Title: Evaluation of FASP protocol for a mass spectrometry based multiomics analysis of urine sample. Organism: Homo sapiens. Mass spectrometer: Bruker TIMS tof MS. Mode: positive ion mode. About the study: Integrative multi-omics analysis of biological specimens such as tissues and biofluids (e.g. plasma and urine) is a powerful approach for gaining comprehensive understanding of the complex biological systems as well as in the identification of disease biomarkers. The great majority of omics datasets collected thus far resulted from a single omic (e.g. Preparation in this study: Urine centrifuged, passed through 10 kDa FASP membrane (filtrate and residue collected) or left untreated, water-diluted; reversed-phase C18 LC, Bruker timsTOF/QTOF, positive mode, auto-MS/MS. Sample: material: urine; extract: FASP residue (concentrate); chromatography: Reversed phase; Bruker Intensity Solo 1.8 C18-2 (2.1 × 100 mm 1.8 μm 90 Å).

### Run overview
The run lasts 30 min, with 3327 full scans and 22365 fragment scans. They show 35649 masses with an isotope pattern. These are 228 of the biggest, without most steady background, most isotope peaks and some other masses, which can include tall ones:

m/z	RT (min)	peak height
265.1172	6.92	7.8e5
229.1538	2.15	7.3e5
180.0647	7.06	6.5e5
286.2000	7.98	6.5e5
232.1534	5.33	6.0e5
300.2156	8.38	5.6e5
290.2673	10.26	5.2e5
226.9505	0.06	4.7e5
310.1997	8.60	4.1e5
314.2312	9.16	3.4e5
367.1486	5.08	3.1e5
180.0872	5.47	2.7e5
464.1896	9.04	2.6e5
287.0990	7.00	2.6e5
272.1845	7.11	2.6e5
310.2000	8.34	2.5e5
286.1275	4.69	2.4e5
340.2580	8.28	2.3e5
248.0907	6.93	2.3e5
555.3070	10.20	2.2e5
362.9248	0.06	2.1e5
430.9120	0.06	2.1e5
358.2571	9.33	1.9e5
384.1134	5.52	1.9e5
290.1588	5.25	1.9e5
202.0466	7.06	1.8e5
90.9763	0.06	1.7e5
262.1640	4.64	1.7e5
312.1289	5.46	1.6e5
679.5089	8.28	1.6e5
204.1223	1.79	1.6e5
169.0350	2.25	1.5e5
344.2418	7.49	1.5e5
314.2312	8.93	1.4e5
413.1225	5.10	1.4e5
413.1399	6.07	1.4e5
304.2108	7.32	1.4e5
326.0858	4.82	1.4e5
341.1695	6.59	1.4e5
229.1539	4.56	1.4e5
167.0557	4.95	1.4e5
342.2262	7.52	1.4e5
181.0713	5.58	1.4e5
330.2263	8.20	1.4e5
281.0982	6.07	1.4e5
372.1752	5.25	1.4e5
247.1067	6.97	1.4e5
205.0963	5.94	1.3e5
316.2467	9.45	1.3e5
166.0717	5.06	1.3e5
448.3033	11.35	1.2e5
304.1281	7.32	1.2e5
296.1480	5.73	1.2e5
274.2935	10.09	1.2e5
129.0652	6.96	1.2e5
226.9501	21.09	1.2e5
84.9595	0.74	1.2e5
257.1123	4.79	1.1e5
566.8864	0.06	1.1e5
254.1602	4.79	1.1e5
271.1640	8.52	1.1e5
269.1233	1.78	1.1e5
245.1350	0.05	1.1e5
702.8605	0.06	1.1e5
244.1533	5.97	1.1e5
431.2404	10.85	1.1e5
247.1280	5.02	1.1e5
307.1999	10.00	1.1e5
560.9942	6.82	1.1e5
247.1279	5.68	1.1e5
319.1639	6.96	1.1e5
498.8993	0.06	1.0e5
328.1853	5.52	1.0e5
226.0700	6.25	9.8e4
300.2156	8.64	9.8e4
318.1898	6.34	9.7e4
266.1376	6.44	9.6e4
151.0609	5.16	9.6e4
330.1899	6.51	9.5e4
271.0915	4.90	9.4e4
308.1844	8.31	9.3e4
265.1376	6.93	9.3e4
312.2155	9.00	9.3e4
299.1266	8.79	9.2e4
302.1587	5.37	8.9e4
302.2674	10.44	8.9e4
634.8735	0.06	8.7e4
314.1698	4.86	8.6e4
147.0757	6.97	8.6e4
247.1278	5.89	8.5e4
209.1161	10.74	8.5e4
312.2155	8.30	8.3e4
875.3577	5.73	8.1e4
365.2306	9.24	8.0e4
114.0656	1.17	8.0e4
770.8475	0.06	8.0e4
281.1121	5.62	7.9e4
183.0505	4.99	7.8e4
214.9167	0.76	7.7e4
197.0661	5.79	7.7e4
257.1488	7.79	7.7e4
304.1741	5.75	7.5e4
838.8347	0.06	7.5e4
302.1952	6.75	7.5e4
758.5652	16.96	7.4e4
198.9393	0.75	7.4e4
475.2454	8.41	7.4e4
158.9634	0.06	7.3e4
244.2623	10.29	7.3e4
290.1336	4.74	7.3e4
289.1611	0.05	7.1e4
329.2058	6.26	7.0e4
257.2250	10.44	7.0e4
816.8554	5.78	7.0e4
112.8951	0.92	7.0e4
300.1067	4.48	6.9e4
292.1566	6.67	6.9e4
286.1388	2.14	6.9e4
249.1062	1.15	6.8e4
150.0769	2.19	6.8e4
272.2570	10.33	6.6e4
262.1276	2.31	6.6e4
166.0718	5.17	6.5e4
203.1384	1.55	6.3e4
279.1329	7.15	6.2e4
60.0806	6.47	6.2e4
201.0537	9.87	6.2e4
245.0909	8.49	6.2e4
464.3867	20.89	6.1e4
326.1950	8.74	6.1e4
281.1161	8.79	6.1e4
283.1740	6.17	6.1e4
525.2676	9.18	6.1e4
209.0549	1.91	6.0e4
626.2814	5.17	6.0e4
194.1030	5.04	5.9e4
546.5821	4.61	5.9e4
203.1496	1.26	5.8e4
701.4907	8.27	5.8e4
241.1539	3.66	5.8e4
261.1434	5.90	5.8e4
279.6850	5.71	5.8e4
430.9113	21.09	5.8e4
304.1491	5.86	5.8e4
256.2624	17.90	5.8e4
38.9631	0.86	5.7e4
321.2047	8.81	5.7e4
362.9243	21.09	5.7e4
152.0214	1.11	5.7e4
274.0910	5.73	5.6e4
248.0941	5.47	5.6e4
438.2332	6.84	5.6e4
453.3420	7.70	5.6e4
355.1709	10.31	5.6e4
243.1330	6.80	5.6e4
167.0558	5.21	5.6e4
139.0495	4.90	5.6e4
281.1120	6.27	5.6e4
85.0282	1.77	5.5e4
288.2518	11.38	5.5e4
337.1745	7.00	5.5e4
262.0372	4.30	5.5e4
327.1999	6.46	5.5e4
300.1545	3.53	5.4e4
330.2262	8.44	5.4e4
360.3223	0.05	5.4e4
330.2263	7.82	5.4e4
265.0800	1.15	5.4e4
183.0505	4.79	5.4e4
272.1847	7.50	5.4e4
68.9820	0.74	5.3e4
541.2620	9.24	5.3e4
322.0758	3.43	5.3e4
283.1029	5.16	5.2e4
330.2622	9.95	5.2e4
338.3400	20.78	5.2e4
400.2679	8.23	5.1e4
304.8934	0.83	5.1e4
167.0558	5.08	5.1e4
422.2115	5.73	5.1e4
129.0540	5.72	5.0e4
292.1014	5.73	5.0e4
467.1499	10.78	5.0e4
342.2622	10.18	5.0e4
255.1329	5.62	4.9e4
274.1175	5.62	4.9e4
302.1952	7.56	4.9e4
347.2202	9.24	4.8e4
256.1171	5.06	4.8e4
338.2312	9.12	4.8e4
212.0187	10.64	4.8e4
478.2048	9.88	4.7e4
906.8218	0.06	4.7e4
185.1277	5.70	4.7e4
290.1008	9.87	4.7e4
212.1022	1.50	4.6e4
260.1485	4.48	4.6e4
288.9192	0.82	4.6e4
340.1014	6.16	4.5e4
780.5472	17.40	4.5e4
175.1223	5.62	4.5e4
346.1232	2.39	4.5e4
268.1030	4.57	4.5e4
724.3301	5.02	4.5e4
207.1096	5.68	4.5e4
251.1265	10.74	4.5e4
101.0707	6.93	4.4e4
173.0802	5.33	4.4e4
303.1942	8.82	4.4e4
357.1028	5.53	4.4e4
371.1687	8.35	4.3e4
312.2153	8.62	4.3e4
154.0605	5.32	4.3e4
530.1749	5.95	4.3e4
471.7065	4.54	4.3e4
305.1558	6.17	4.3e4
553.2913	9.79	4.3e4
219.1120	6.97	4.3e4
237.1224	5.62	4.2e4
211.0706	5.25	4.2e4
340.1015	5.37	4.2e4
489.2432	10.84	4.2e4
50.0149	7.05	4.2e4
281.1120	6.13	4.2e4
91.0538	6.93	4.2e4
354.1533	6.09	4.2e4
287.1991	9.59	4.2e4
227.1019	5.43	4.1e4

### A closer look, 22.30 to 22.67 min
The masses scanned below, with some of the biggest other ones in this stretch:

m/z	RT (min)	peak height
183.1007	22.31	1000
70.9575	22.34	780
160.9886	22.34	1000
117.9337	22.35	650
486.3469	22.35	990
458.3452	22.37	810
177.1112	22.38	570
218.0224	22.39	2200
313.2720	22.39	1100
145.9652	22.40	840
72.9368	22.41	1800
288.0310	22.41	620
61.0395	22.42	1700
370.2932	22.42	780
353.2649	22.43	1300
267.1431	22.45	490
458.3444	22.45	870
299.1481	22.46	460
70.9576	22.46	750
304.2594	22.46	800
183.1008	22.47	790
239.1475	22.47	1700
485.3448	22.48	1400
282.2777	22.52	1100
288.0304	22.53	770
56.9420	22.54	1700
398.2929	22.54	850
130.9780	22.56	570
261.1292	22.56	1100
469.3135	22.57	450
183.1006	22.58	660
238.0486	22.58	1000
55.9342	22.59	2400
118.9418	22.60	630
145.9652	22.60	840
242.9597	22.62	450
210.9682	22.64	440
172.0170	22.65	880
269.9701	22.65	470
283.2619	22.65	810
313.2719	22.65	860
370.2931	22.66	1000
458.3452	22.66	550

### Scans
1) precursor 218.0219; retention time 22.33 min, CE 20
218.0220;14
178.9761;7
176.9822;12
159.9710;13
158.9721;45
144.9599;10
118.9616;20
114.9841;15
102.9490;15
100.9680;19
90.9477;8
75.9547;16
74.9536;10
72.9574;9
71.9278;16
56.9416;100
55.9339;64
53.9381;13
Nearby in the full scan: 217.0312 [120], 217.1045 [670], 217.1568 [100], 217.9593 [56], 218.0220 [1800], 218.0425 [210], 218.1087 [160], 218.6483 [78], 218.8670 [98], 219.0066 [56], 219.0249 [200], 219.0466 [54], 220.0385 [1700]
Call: Reads as inorganic or metal-containing ion.

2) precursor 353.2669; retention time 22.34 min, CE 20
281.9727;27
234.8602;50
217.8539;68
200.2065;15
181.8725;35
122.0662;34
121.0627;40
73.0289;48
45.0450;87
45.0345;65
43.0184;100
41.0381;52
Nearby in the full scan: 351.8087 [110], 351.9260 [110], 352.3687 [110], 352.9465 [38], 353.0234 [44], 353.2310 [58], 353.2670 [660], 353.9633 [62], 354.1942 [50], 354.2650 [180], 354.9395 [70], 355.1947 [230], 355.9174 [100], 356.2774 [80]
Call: Best ion formula, uncertain: C21H37O4+. Some main peaks are unassigned, so the spectrum may be mixed.

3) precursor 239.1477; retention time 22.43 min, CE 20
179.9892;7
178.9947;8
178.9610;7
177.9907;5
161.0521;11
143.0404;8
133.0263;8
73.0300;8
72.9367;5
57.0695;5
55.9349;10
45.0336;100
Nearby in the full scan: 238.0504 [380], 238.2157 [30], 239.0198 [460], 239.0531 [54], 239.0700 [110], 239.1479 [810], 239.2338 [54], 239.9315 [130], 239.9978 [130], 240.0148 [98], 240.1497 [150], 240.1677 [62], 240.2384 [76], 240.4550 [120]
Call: [M+H]+ of C10H22O6; best candidate, uncertain: pentaethylene glycol, OCCOCCOCCOCCOCCO. This scan alone may not settle the call.
Chance of each structure for C10H22O6 [M+H]+: pentaethylene glycol, OCCOCCOCCOCCOCCO, p=59%; something else, p=41%

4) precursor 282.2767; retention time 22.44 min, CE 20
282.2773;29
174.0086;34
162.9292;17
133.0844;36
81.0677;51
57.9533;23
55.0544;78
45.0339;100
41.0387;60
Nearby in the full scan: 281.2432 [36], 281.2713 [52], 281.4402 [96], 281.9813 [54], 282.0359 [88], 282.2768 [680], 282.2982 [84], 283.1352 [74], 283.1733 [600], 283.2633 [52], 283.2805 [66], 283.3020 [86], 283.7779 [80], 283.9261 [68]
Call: Best ion formula, uncertain: C18H36NO+. This scan alone may not settle the call.

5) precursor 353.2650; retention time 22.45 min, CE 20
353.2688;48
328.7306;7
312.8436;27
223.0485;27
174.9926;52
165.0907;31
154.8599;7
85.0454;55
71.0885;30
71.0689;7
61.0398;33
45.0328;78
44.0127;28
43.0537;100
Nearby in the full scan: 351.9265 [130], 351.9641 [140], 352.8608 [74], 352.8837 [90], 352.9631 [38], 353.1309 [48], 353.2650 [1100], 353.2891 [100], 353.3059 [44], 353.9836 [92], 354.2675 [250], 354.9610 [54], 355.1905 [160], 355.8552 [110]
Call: By mass alone: 45.0328 C2H5O+, 43.0537 C3H7+.

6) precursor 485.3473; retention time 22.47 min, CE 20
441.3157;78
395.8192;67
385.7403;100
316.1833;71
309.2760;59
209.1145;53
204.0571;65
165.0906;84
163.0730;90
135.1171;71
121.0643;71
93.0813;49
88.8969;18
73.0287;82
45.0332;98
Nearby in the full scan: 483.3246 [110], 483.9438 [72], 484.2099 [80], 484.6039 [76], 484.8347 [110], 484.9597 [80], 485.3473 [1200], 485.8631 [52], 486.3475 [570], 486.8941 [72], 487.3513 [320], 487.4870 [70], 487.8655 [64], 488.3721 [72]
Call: By mass alone: 165.0906 C10H13O2+, 121.0643 C8H9O+, 73.0287 C3H5O2+, 45.0332 C2H5O+.

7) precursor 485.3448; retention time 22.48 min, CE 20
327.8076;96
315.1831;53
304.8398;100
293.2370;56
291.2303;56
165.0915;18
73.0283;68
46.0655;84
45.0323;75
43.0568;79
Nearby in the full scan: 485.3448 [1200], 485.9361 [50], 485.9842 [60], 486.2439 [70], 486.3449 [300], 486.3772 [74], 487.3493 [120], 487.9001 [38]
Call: By mass alone: 73.0283 C3H5O2+, 46.0655 C2H8N+.

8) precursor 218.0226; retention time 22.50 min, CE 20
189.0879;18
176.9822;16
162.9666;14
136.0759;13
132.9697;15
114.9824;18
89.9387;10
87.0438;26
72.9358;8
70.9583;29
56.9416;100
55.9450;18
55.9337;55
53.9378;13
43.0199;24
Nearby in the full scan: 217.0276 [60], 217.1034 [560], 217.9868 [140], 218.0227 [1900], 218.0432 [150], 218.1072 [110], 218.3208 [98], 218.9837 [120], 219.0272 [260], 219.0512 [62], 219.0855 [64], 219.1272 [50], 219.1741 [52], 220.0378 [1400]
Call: Reads as inorganic or metal-containing ion.

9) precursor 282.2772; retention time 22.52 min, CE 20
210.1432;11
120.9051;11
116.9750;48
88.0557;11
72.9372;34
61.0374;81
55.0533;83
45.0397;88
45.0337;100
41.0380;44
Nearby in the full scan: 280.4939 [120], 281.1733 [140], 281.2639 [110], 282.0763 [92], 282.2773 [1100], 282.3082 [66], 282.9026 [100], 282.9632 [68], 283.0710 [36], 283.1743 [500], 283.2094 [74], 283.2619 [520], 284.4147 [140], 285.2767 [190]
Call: Composition C18H36NO+; not identified further. This scan alone may not settle the call. Some main peaks are unassigned, so the spectrum may be mixed.

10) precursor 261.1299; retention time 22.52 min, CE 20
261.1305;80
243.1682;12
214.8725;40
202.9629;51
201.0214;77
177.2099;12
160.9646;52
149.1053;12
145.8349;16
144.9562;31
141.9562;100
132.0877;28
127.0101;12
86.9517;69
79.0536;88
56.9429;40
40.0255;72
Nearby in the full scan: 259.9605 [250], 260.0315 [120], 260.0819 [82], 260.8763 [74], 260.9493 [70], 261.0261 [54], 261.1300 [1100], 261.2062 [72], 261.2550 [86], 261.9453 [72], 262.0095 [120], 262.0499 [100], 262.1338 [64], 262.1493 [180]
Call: Composition C10H22NaO6+; not identified further. This ion alone may not settle the call. Some main peaks are unassigned, so the spectrum may be mixed.

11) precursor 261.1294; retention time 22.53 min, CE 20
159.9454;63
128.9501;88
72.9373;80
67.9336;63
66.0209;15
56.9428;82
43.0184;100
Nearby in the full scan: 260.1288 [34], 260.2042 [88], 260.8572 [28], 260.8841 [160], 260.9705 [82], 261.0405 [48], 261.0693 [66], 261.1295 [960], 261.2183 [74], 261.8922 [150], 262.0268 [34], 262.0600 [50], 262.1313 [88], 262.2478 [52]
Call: Composition C10H22NaO6+; not identified further. This ion alone may not settle the call. Some main peaks are unassigned, so the spectrum may be mixed.

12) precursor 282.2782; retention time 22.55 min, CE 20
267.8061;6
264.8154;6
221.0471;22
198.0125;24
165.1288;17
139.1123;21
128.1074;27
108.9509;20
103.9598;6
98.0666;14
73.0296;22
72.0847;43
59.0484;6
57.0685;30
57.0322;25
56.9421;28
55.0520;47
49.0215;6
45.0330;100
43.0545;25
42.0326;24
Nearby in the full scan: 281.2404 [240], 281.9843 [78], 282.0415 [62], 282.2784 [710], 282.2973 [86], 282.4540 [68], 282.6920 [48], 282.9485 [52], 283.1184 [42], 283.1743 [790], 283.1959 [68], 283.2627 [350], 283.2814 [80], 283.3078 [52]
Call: Best ion formula, uncertain: C18H36NO+. This scan alone may not settle the call.

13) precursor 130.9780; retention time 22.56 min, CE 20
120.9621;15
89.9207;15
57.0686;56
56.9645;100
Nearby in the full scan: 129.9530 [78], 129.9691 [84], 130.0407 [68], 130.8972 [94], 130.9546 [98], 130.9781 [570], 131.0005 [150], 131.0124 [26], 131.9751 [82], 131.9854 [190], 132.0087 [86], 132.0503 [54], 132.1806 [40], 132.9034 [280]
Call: Reads as inorganic or metal-containing ion.

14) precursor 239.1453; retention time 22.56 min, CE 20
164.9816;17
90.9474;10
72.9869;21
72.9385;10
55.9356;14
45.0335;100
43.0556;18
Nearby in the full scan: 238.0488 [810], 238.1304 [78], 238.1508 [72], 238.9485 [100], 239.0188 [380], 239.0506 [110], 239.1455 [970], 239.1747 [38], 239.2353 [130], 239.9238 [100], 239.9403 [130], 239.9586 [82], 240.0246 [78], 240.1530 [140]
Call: By mass alone: 45.0335 C2H5O+. Formula candidates: C14H23OS+, score 0.11. The spectrum may be mixed.

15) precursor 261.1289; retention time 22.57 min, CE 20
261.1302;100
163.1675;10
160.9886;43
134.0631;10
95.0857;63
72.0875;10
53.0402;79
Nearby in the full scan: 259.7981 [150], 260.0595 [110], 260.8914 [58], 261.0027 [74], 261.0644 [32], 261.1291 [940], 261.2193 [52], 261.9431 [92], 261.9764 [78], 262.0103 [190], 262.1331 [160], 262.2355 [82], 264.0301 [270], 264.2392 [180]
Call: Best ion formula, uncertain: C10H22NaO6+. This ion alone may not settle the call.

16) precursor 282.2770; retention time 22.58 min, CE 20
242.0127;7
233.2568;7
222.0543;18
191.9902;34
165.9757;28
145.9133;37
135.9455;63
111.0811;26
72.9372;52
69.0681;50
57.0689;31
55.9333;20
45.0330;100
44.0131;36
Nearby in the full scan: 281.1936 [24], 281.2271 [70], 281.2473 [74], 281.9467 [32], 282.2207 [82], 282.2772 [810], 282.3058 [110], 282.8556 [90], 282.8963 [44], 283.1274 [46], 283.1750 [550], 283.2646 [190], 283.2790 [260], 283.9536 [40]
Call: Best ion formula, uncertain: C18H36NO+. This scan alone may not settle the call. Some main peaks are unassigned, so the spectrum may be mixed.

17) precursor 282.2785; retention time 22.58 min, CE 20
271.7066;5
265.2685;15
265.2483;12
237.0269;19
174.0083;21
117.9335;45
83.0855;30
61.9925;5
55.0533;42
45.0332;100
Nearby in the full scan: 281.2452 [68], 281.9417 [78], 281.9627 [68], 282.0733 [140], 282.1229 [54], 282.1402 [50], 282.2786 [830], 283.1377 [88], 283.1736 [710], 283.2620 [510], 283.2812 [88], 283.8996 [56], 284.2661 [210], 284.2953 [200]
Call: Best ion formula, uncertain: C18H36NO+. This scan alone may not settle the call.

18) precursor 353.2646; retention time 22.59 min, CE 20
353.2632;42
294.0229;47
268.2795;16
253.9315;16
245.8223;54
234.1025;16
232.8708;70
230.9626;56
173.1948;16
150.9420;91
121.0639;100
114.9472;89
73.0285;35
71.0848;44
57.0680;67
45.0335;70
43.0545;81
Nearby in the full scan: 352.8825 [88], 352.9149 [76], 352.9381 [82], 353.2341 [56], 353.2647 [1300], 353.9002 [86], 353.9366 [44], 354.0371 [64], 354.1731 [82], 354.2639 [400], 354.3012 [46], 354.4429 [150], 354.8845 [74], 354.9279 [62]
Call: By mass alone: 73.0285 C3H5O2+, 71.0848 C5H11+, 45.0335 C2H5O+, 43.0545 C3H7+.

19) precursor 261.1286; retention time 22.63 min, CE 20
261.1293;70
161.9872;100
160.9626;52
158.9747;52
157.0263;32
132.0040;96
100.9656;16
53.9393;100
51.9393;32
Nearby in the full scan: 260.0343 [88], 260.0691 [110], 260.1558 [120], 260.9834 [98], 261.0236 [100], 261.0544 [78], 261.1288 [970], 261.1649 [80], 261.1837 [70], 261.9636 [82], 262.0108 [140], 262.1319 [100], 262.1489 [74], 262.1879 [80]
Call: Best ion formula, uncertain: C10H22NaO6+. This ion alone may not settle the call. Some main peaks are unassigned, so the spectrum may be mixed.

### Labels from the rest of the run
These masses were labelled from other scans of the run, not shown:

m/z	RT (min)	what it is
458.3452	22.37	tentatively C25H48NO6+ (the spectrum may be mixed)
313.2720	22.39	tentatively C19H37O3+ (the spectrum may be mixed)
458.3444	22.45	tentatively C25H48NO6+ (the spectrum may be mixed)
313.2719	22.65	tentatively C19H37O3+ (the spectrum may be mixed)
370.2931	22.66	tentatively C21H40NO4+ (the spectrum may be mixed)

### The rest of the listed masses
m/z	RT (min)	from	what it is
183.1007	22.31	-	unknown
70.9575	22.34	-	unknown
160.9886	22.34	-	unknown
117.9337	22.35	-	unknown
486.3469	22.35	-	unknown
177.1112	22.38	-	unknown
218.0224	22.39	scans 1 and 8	probably an inorganic or metal-containing ion
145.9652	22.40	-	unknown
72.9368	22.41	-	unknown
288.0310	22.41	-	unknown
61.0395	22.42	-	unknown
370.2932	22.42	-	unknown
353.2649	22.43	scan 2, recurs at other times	tentatively C21H37O4+ (the spectrum may be mixed) (perhaps background, or a peak's tail)
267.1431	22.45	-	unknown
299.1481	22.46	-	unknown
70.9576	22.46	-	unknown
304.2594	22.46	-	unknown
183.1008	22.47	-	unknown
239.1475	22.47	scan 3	tentatively pentaethylene glycol, C10H22O6 [M+H]+, usually a lab contaminant
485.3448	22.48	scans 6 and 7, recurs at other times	unknown (perhaps background, or a peak's tail)
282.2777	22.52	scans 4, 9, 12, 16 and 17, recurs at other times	tentatively C18H36NO+ (perhaps background, or a peak's tail)
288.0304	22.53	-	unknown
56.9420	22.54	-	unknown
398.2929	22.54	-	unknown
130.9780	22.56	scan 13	probably an inorganic or metal-containing ion
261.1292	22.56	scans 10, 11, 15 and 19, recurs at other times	probably C10H22NaO6+ (the spectrum may be mixed) (perhaps background, or a peak's tail)
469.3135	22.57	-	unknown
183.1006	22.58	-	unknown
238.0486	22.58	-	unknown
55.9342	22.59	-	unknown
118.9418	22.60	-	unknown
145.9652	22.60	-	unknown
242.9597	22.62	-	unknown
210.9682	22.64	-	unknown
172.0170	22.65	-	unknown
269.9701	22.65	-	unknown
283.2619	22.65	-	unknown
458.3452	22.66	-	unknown